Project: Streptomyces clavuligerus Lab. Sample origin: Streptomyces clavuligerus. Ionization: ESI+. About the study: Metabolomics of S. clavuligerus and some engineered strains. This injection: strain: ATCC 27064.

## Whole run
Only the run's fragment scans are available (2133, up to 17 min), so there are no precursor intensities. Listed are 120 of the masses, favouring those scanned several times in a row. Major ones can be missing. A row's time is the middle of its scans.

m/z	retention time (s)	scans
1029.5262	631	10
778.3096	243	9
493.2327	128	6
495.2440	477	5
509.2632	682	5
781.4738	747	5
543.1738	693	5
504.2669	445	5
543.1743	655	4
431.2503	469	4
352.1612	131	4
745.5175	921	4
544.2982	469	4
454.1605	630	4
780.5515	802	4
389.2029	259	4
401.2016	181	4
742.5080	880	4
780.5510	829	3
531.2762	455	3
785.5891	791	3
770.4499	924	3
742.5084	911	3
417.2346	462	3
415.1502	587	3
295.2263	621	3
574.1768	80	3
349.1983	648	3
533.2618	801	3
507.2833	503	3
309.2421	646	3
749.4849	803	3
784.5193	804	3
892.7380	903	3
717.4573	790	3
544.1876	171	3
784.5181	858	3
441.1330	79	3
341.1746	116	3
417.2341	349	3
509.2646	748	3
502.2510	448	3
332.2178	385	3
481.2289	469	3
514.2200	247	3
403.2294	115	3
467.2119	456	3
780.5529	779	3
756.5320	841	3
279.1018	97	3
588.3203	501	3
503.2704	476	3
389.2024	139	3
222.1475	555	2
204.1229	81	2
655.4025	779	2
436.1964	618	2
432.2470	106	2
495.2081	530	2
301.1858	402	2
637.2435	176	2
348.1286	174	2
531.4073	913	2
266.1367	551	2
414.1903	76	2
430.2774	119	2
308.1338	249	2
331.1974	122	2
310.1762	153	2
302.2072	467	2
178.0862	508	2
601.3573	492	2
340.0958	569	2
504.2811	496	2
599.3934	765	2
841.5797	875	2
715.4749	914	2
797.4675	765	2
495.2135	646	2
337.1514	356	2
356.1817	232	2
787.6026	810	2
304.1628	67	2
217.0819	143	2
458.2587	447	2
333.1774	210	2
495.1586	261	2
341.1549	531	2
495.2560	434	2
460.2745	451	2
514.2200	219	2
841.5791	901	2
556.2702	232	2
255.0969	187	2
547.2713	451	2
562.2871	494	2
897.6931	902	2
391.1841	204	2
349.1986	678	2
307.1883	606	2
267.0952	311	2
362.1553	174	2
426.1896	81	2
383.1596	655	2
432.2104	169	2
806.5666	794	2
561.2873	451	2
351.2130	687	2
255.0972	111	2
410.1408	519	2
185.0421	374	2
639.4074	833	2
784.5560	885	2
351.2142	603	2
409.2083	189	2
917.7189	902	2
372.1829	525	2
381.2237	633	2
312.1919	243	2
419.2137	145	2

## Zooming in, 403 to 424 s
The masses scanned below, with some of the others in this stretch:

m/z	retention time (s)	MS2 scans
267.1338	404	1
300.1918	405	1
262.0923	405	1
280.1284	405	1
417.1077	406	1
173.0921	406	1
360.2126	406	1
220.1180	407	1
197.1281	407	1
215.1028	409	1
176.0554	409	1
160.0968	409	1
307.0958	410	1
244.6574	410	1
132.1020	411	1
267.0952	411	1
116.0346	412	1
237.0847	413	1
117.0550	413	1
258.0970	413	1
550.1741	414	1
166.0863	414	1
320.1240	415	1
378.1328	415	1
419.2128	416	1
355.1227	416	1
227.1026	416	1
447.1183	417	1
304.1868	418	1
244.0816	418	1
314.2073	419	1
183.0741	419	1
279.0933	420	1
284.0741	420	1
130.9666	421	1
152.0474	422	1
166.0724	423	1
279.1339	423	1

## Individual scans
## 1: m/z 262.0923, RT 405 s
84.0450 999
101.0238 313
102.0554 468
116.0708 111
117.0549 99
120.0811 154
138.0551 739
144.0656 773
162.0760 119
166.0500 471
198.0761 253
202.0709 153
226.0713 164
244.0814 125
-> Ion formula C10H16NO7+; adduct and structure open. Class: Carboxylic acids and derivatives.
Assigned peaks:
  244.0814 = C10H14NO6+ (H2O lost)
  226.0713 = C10H12NO5+ (2 H2O lost)
  202.0709 = C8H12NO5+ (C2H4O2 lost)
  198.0761 = C9H12NO4+ (CH2O2 + H2O lost)
  166.0500 = C8H8NO3+
  162.0760 = C6H12NO4+
  144.0656 = C6H10NO3+
  138.0551 = C7H8NO2+
  120.0811 = C8H10N+
  117.0549 = C5H9O3+
  116.0708 = C5H10NO2+
  102.0554 = C4H8NO2+
  101.0238 = C4H5O3+
  84.0450 = C4H6NO+

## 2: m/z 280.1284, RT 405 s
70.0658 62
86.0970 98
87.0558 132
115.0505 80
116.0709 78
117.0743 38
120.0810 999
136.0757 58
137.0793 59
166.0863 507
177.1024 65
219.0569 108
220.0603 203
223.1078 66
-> Likely Gly-Gly-Phe, NCC(=O)NCC(=O)NC(Cc1ccccc1)C(=O)O or a close isomer (C13H17N3O4, [M+H]+).
Assigned peaks:
  223.1078 = C11H15N2O3+ (C2H3NO lost)
  220.0603 = C11H10NO4+ (C2H8N2 lost)
  177.1024 = C10H13N2O+
  166.0863 = C9H12NO2+
  136.0757 = C8H10NO+
  120.0810 = C8H10N+
  116.0709 = C5H10NO2+
  115.0505 = C4H7N2O2+
  87.0558 = C3H7N2O+
  86.0970 = C5H12N+
  70.0658 = C4H8N+

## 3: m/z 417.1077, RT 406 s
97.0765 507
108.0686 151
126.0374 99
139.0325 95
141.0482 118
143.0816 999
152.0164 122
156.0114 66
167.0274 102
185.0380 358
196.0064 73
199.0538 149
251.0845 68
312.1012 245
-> [M+H]+ of C15H20N4O8S; a weak lead is O-Carbamoyl-deacetylcephalosporin C, NC(=O)OCC1=C(C(=O)O)N2C(=O)C(NC(=O)CCCC(N)C(=O)O)C2SC1 or something close to it. Class: Lactams.
Possible structures for C15H20N4O8S [M+H]+ (probability):
  O-Carbamoyl-deacetylcephalosporin C, NC(=O)OCC1=C(C(=O)O)N2C(=O)C(NC(=O)CCCC(N)C(=O)O)C2SC1, p=43%
  something else, p=57%
Assigned peaks:
  312.1012 = C13H18N3O4S+
  251.0845 = C12H15N2O2S+
  199.0538 = C8H11N2O2S+
  196.0064 = C8H6NO3S+
  167.0274 = C7H7N2OS+
  156.0114 = C6H6NO2S+
  152.0164 = C7H6NOS+
  143.0816 = C6H11N2O2+
  141.0482 = C6H9N2S+
  139.0325 = C6H7N2S+
  126.0374 = C6H8NS+
  108.0686 = C6H8N2+•
  97.0765 = C5H9N2+

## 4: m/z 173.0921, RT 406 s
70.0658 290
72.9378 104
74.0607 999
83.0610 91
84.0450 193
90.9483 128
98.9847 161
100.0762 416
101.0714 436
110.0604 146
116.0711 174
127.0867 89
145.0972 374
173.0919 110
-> Ion formula C7H13N2O3+; adduct and structure open.
Assigned peaks:
  173.0919 = C7H13N2O3+ (precursor)
  145.0972 = C6H13N2O2+ (CO lost)
  127.0867 = C6H11N2O+ (CH2O2 lost)
  116.0711 = C5H10NO2+ (C2H3NO lost)
  110.0604 = C6H8NO+ (CH5NO2 lost)
  101.0714 = C4H9N2O+ (C3H4O2 lost)
  100.0762 = C5H10NO+ (C2H3NO2 lost)
  84.0450 = C4H6NO+ (C3H7NO2 lost)
  83.0610 = C4H7N2+ (C3H6O3 lost)
  74.0607 = C3H8NO+ (C4H5NO2 lost)
  70.0658 = C4H8N+

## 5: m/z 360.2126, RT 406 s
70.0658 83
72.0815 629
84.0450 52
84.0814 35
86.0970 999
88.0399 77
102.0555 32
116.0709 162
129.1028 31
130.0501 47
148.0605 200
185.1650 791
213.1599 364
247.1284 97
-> [M+H]+ of C16H29N3O6; a weak lead is Ile-Val-Glu, CCC(C)C(N)C(=O)NC(C(=O)NC(CCC(=O)O)C(=O)O)C(C)C or something close to it.
Possible structures for C16H29N3O6 [M+H]+ (probability):
  Ile-Val-Glu, CCC(C)C(N)C(=O)NC(C(=O)NC(CCC(=O)O)C(=O)O)C(C)C, p=32%
  Leu-Val-Glu, CC(C)CC(N)C(=O)NC(C(=O)NC(CCC(=O)O)C(=O)O)C(C)C, p=6%
  Val-Ile-Glu, CCC(C)C(NC(=O)C(N)C(C)C)C(=O)NC(CCC(=O)O)C(=O)O, p=4%
  something else, p=58%
Assigned peaks:
  247.1284 = C10H19N2O5+
  213.1599 = C11H21N2O2+
  185.1650 = C10H21N2O+
  148.0605 = C5H10NO4+
  130.0501 = C5H8NO3+
  116.0709 = C5H10NO2+
  88.0399 = C3H6NO2+
  86.0970 = C5H12N+
  84.0450 = C4H6NO+
  72.0815 = C4H10N+
  70.0658 = C4H8N+

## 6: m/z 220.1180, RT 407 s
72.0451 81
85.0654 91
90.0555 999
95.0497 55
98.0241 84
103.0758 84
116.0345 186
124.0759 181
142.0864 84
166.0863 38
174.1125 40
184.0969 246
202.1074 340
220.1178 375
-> C9H17NO5, seen as [M+H]+. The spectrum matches pantothenic acid, CC(C)(CO)C(O)C(=O)NCCC(=O)O (MSI level 2).
Assigned peaks:
  220.1178 = C9H18NO5+ (precursor)
  202.1074 = C9H16NO4+ (H2O lost)
  184.0969 = C9H14NO3+ (2 H2O lost)
  174.1125 = C8H16NO3+ (CH2O2 lost)
  166.0863 = C9H12NO2+ (3 H2O lost)
  142.0864 = C7H12NO2+ (C2H6O3 lost)
  124.0759 = C7H10NO+
  116.0345 = C4H6NO3+
  103.0758 = C5H11O2+
  98.0241 = C4H4NO2+
  95.0497 = C6H7O+
  90.0555 = C3H8NO2+
  85.0654 = C5H9O+
  72.0451 = C3H6NO+

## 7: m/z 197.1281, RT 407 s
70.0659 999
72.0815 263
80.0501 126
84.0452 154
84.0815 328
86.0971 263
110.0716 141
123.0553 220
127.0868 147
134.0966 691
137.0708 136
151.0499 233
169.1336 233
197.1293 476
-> Tentative composition C10H17N2O2+.
Assigned peaks:
  197.1293 = C10H17N2O2+ (precursor)
  169.1336 = C9H17N2O+ (CO lost)
  137.0708 = C7H9N2O+ (C3H8O lost)
  134.0966 = C9H12N+ (CH5NO2 lost)
  127.0868 = C6H11N2O+ (C4H6O lost)
  123.0553 = C6H7N2O+ (C4H10O lost)
  86.0971 = C5H12N+
  84.0815 = C5H10N+
  84.0452 = C4H6NO+
  80.0501 = C5H6N+
  72.0815 = C4H10N+
  70.0659 = C4H8N+

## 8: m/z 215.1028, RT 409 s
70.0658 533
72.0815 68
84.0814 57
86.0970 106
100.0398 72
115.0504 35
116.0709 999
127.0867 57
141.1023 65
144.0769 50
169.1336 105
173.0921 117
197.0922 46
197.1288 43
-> C9H15N2O4+; most likely C9H14N2O4 as [M+H]+. No structure assigned.
Possible structures for C9H14N2O4 [M+H]+ (probability):
  1-(2-acetamidoacetyl)pyrrolidine-2-carboxylic acid, CC(=O)NCC(=O)N1CCCC1C(=O)O, p=39%
  something else, p=61%
Assigned peaks:
  197.0922 = C9H13N2O3+ (H2O lost)
  173.0921 = C7H13N2O3+ (C2H2O lost)
  141.1023 = C7H13N2O+ (C2H2O3 lost)
  127.0867 = C6H11N2O+ (C3H4O3 lost)
  116.0709 = C5H10NO2+ (C4H5NO2 lost)
  100.0398 = C4H6NO2+
  86.0970 = C5H12N+
  84.0814 = C5H10N+
  72.0815 = C4H10N+
  70.0658 = C4H8N+

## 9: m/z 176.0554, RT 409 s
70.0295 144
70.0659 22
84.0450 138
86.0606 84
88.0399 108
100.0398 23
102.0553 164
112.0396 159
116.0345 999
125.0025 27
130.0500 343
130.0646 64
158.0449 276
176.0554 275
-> Ion formula C6H10NO5+; adduct and structure open.
Assigned peaks:
  176.0554 = C6H10NO5+ (precursor)
  158.0449 = C6H8NO4+ (H2O lost)
  130.0500 = C5H8NO3+ (CH2O2 lost)
  116.0345 = C4H6NO3+ (C2H4O2 lost)
  112.0396 = C5H6NO2+ (CH2O2 + H2O lost)
  102.0553 = C4H8NO2+ (C2H2O3 lost)
  88.0399 = C3H6NO2+ (C3H4O3 lost)
  86.0606 = C4H8NO+ (C2H2O4 lost)
  84.0450 = C4H6NO+ (C2H4O4 lost)
  70.0295 = C3H4NO+

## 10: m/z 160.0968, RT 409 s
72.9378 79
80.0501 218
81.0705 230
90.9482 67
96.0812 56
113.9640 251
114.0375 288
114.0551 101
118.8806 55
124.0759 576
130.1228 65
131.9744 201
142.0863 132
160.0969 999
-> C7H14NO3+; most likely C7H13NO3 as [M+H]+. No structure assigned.
Assigned peaks:
  160.0969 = C7H14NO3+ (precursor)
  142.0863 = C7H12NO2+ (H2O lost)
  124.0759 = C7H10NO+ (2 H2O lost)
  114.0551 = C5H8NO2+ (C2H6O lost)
  96.0812 = C6H10N+ (CH2O2 + H2O lost)
  81.0705 = C6H9+ (CH5NO3 lost)
  80.0501 = C5H6N+

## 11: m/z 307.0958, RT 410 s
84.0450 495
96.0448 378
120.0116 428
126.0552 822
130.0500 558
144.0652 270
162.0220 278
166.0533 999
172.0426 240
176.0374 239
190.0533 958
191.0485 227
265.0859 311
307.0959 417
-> C11H19N2O6S+; most likely C11H18N2O6S as [M+H]+. No structure assigned. Class: Carboxylic acids and derivatives.
Assigned peaks:
  307.0959 = C11H19N2O6S+ (precursor)
  265.0859 = C9H17N2O5S+ (C2H2O lost)
  191.0485 = C6H11N2O3S+
  190.0533 = C7H12NO3S+
  176.0374 = C6H10NO3S+
  172.0426 = C7H10NO2S+
  166.0533 = C5H12NO3S+
  162.0220 = C5H8NO3S+
  144.0652 = C6H10NO3+
  130.0500 = C5H8NO3+
  126.0552 = C6H8NO2+
  120.0116 = C3H6NO2S+
  96.0448 = C5H6NO+
  84.0450 = C4H6NO+

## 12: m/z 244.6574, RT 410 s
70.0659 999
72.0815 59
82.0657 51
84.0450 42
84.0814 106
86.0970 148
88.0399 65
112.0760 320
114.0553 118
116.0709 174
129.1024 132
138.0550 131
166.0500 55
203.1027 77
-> No annotation.

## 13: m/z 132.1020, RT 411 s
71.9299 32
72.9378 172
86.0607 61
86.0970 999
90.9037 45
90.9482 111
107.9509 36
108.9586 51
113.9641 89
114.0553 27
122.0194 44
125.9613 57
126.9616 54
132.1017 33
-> C6H14NO2+; most likely C6H13NO2 as [M+H]+. No structure assigned.
Possible structures for C6H13NO2 [M+H]+ (probability):
  Leucine, CC(C)CC(N)C(=O)O, p=33%
  Isoleucine, CCC(C)C(N)C(=O)O, p=6%
  something else, p=61%
Assigned peaks:
  132.1017 = C6H14NO2+ (precursor)
  86.0970 = C5H12N+ (CH2O2 lost)
  86.0607 = C4H8NO+ (C2H6O lost)

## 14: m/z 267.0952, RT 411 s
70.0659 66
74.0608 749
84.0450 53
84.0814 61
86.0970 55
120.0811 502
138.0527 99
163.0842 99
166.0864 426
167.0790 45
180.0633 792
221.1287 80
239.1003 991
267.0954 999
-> C10H16N2NaO5+; most likely C10H16N2O5 as [M+Na]+. No structure assigned. Class: Carboxylic acids and derivatives. This ion alone may not settle the call.
Assigned peaks:
  267.0954 = C10H16N2NaO5+ (precursor)
  239.1003 = C9H16N2NaO4+ (CO lost)
  180.0633 = C7H11NNaO3+ (C3H5NO2 lost)
  167.0790 = C6H12N2NaO2+
  166.0864 = C9H12NO2+
  163.0842 = C7H12N2NaO+
  138.0527 = C5H9NNaO2+
  120.0811 = C8H10N+
  86.0970 = C5H12N+
  84.0814 = C5H10N+
  84.0450 = C4H6NO+
  74.0608 = C3H8NO+
  70.0659 = C4H8N+

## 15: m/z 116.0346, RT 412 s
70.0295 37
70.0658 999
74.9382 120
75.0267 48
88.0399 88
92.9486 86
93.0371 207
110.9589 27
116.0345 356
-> Ion formula C4H6NO3+; adduct and structure open. Possibly formed in the source. Some main peaks are unassigned, so the spectrum may be mixed.

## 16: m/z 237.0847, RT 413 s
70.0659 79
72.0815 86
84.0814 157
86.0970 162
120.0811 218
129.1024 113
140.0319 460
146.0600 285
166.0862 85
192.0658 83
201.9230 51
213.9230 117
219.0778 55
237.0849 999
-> Comes out with scan 8, and together they fit one molecule, C9H14N2O4, as [M+H]+ there and [M+Na]+ here. So this ion is probably C9H14N2NaO4+.
Assigned peaks:
  237.0849 = C9H14N2NaO4+ (precursor)
  166.0862 = C9H12NO2+ (H2NNaO2 lost)
  146.0600 = C9H8NO+
  140.0319 = C4H7NNaO3+ (C5H7NO lost)
  129.1024 = C6H13N2O+
  120.0811 = C8H10N+
  86.0970 = C5H12N+
  84.0814 = C5H10N+
  72.0815 = C4H10N+
  70.0659 = C4H8N+

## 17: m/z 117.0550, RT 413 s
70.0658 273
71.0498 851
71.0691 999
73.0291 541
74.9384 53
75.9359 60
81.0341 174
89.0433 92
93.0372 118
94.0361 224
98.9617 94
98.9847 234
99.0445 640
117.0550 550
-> Neutral losses: H2O to 99.0445, 2 H2O to 81.0341, CH2O2 to 71.0498. Low-mass fragments fit 99.0445 C5H7O2+.

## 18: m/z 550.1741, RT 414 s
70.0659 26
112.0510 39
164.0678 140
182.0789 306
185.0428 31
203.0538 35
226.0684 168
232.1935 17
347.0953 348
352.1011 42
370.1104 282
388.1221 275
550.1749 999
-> C20H33NNaO15+; most likely C20H33NO15 as [M+Na]+. No structure assigned.
Assigned peaks:
  550.1749 = C20H33NNaO15+ (precursor)
  388.1221 = C14H23NNaO10+
  352.1011 = C14H19NNaO8+
  347.0953 = C12H20NaO10+
  226.0684 = C8H13NNaO5+
  203.0538 = C6H12NaO6+
  185.0428 = C6H10NaO5+
  182.0789 = C7H13NNaO3+
  164.0678 = C7H11NNaO2+
  70.0659 = C4H8N+

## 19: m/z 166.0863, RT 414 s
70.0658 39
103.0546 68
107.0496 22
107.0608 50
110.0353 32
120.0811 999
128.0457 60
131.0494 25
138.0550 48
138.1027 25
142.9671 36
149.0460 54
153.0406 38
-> Ion formula C9H12NO2+; adduct and structure open. Class: Carboxylic acids and derivatives.
Assigned peaks:
  138.0550 = C7H8NO2+ (C2H4 lost)
  120.0811 = C8H10N+ (CH2O2 lost)
  103.0546 = C8H7+ (CH5NO2 lost)

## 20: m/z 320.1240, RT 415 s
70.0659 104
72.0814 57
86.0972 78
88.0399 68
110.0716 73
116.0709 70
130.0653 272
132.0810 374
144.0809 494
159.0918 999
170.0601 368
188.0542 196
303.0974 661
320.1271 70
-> [M+H]+ of C15H17N3O5; a weak lead is Tryptophyl-Aspartate, NC(Cc1c[nH]c2ccccc12)C(=O)NC(CC(=O)O)C(=O)O or something close to it. Class: Carboxylic acids and derivatives.
Assigned peaks:
  320.1271 = C15H18N3O5+ (precursor)
  303.0974 = C15H15N2O5+ (NH3 lost)
  170.0601 = C11H8NO+
  159.0918 = C10H11N2+
  144.0809 = C10H10N+
  132.0810 = C9H10N+
  130.0653 = C9H8N+
  116.0709 = C5H10NO2+
  110.0716 = C5H8N3+
  88.0399 = C3H6NO2+
  86.0972 = C5H12N+
  72.0814 = C4H10N+
  70.0659 = C4H8N+

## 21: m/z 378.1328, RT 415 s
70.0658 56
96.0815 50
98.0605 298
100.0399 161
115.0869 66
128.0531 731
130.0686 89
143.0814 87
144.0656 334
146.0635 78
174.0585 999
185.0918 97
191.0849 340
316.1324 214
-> Candidate ion formulas, none certain: C14H24N3O7S+, score 0.49. Low-mass fragments fit 144.0656 C6H10NO3+, 143.0814 C6H11N2O2+, 115.0869 C5H11N2O+, 100.0399 C4H6NO2+, 98.0605 C5H8NO+.

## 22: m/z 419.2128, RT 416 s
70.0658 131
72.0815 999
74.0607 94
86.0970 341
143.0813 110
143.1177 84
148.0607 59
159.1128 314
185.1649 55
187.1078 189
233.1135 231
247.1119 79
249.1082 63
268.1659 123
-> C17H31N4O8+; most likely C17H30N4O8 as [M+H]+. No structure assigned.
Assigned peaks:
  268.1659 = C13H22N3O3+
  249.1082 = C9H17N2O6+
  233.1135 = C9H17N2O5+
  187.1078 = C8H15N2O3+
  185.1649 = C10H21N2O+
  159.1128 = C7H15N2O2+
  148.0607 = C5H10NO4+
  143.1177 = C7H15N2O+
  143.0813 = C6H11N2O2+
  86.0970 = C5H12N+
  74.0607 = C3H8NO+
  72.0815 = C4H10N+
  70.0658 = C4H8N+

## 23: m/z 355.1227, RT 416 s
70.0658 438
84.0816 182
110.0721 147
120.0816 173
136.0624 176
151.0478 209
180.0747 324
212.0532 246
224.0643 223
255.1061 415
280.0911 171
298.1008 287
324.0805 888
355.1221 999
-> Neutral losses: CH5N to 324.0805, C2H5NO2 to 280.0911. Low-mass fragments fit 136.0624 C5H6N5+.

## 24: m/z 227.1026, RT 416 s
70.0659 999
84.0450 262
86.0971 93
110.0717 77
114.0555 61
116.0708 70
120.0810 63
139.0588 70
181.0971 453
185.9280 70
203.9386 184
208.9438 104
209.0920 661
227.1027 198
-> [M+H]+ of C10H14N2O4; a weak lead is Cyclo(Pro-Glu), O=C(O)CCC1NC(=O)C2CCCN2C1=O or something close to it.
Assigned peaks:
  227.1027 = C10H15N2O4+ (precursor)
  209.0920 = C10H13N2O3+ (H2O lost)
  181.0971 = C9H13N2O2+ (CH2O2 lost)
  120.0810 = C8H10N+
  116.0708 = C5H10NO2+
  114.0555 = C5H8NO2+
  86.0971 = C5H12N+
  84.0450 = C4H6NO+
  70.0659 = C4H8N+

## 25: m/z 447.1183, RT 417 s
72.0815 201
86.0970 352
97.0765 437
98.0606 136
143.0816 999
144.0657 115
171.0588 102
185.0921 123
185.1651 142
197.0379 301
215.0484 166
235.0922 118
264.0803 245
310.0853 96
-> Tentatively Cephamycin C, COC1(NC(=O)CCCC(N)C(=O)O)C(=O)N2C(C(=O)O)=C(COC(N)=O)CSC21 (C16H22N4O9S, [M+H]+).
Possible structures for C16H22N4O9S [M+H]+ (probability):
  Cephamycin C, COC1(NC(=O)CCCC(N)C(=O)O)C(=O)N2C(C(=O)O)=C(COC(N)=O)CSC21, p=67%
  something else, p=33%
Assigned peaks:
  310.0853 = C13H16N3O4S+
  264.0803 = C12H14N3O2S+
  235.0922 = C8H15N2O6+
  215.0484 = C8H11N2O3S+
  197.0379 = C8H9N2O2S+
  185.0921 = C8H13N2O3+
  171.0588 = C7H11N2OS+
  144.0657 = C6H10NO3+
  143.0816 = C6H11N2O2+
  98.0606 = C5H8NO+
  97.0765 = C5H9N2+
  86.0970 = C5H12N+
  72.0815 = C4H10N+

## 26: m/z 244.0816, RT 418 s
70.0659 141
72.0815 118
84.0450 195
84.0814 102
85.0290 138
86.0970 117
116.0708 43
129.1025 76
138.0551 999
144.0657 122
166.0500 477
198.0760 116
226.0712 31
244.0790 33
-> Ion formula C10H14NO6+; adduct and structure open.
Assigned peaks:
  198.0760 = C9H12NO4+ (CH2O2 lost)
  166.0500 = C8H8NO3+ (C2H6O3 lost)
  144.0657 = C6H10NO3+
  138.0551 = C7H8NO2+
  116.0708 = C5H10NO2+
  85.0290 = C4H5O2+
  84.0814 = C5H10N+
  84.0450 = C4H6NO+
  72.0815 = C4H10N+
  70.0659 = C4H8N+

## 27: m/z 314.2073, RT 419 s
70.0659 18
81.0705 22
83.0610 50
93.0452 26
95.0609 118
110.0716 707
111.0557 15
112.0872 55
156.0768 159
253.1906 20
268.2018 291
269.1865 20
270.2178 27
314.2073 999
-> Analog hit: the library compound | CCCCCCCCC(=O)NC(Cc1c[nH]cn1)C(=O)O | [M+H]+ | delta +18.0106 | +H2O. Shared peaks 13, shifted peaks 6. Ion formula C15H28N3O4+. Reads as water added: a hydrated form, or a less dehydrated ion of the same compound.
Assigned peaks:
  314.2073 = C15H28N3O4+ (precursor)
  270.2178 = C14H28N3O2+ (CO2 lost)
  269.1865 = C14H25N2O3+ (CH3NO lost)
  268.2018 = C14H26N3O2+ (CH2O2 lost)
  156.0768 = C6H10N3O2+
  112.0872 = C5H10N3+
  111.0557 = C5H7N2O+
  110.0716 = C5H8N3+
  95.0609 = C5H7N2+
  93.0452 = C5H5N2+
  83.0610 = C4H7N2+
  81.0705 = C6H9+
  70.0659 = C4H8N+

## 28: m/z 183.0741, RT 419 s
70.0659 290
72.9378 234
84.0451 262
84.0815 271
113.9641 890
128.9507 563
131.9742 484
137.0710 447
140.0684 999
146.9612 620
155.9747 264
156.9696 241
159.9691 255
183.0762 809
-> Neutral losses: HNCO to 140.0684.

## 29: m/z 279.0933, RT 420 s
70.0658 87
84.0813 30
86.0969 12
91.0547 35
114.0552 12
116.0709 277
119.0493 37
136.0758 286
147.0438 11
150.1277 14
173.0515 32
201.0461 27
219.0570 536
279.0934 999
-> Candidate ion formulas, none certain: C14H13F2N2O2+, score 0.17. Low-mass fragments fit 136.0758 C8H10NO+, 84.0813 C5H10N+.

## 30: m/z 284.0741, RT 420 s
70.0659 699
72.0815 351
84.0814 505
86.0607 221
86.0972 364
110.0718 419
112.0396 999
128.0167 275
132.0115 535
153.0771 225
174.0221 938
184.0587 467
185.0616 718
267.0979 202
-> C10H15NNaO7+; most likely C10H15NO7 as [M+Na]+. No structure assigned. Class: Carboxylic acids and derivatives. This ion alone may not settle the call.
Assigned peaks:
  184.0587 = C6H11NNaO4+
  112.0396 = C5H6NO2+
  86.0972 = C5H12N+
  86.0607 = C4H8NO+
  84.0814 = C5H10N+
  72.0815 = C4H10N+
  70.0659 = C4H8N+

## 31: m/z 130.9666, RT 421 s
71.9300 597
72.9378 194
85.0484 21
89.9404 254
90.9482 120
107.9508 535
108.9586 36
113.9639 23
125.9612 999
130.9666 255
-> Reads as inorganic or metal-containing ion.

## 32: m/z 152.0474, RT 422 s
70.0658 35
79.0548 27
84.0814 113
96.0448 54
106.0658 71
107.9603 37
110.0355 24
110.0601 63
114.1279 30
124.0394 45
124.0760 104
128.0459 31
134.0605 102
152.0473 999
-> Low-mass fragments fit 124.0394 C6H6NO2+, 110.0355 C4H4N3O+, 96.0448 C5H6NO+, 84.0814 C5H10N+, 79.0548 C6H7+.

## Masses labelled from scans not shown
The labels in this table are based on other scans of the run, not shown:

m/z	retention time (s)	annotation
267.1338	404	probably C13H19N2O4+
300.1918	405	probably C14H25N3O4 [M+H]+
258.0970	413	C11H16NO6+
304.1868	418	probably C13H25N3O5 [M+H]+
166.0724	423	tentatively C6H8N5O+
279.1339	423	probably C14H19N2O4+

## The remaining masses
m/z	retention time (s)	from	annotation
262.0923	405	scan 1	C10H16NO7+
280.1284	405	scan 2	likely Gly-Gly-Phe or an isomer, C13H17N3O4 [M+H]+
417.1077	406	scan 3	tentatively O-Carbamoyl-deacetylcephalosporin C or an isomer, C15H20N4O8S [M+H]+
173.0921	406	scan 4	C7H13N2O3+
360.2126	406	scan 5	tentatively Ile-Val-Glu or an isomer, C16H29N3O6 [M+H]+
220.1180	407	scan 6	putatively pantothenic acid, C9H17NO5 [M+H]+
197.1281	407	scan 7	tentatively C10H17N2O2+
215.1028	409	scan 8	probably C9H14N2O4 [M+H]+
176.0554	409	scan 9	C6H10NO5+
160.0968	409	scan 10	probably C7H13NO3 [M+H]+
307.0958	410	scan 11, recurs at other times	probably C11H18N2O6S [M+H]+ (perhaps background, or a peak's tail)
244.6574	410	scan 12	not assigned
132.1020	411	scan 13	probably C6H13NO2 [M+H]+
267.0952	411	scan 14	probably C10H16N2O5 [M+Na]+
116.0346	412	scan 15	probably C4H6NO3+ (the spectrum may be mixed)
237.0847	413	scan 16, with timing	probably [M+Na]+ of the molecule that gives 215.1028 (C9H14N2O4)
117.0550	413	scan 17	not assigned
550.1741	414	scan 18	probably C20H33NO15 [M+Na]+
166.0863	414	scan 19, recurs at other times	C9H12NO2+ (perhaps background, or a peak's tail)
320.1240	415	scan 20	tentatively Tryptophyl-Aspartate or an isomer, C15H17N3O5 [M+H]+
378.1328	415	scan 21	not assigned
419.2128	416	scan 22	probably C17H30N4O8 [M+H]+
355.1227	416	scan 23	not assigned
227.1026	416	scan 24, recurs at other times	tentatively Cyclo(Pro-Glu) or an isomer, C10H14N2O4 [M+H]+ (perhaps background, or a peak's tail)
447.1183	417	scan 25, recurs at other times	tentatively Cephamycin C, C16H22N4O9S [M+H]+ (perhaps background, or a peak's tail)
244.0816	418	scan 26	C10H14NO6+
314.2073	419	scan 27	C15H28N3O4+
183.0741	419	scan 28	not assigned
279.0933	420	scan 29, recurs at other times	not assigned (perhaps background, or a peak's tail)
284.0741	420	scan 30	probably C10H15NO7 [M+Na]+
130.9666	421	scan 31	probably an inorganic or metal-containing ion
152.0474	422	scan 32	not assigned

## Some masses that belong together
- At 409 s, 2 masses probably come from one molecule, C9H14N2O4: 215.1028 [M+H]+ and 237.0847 [M+Na]+.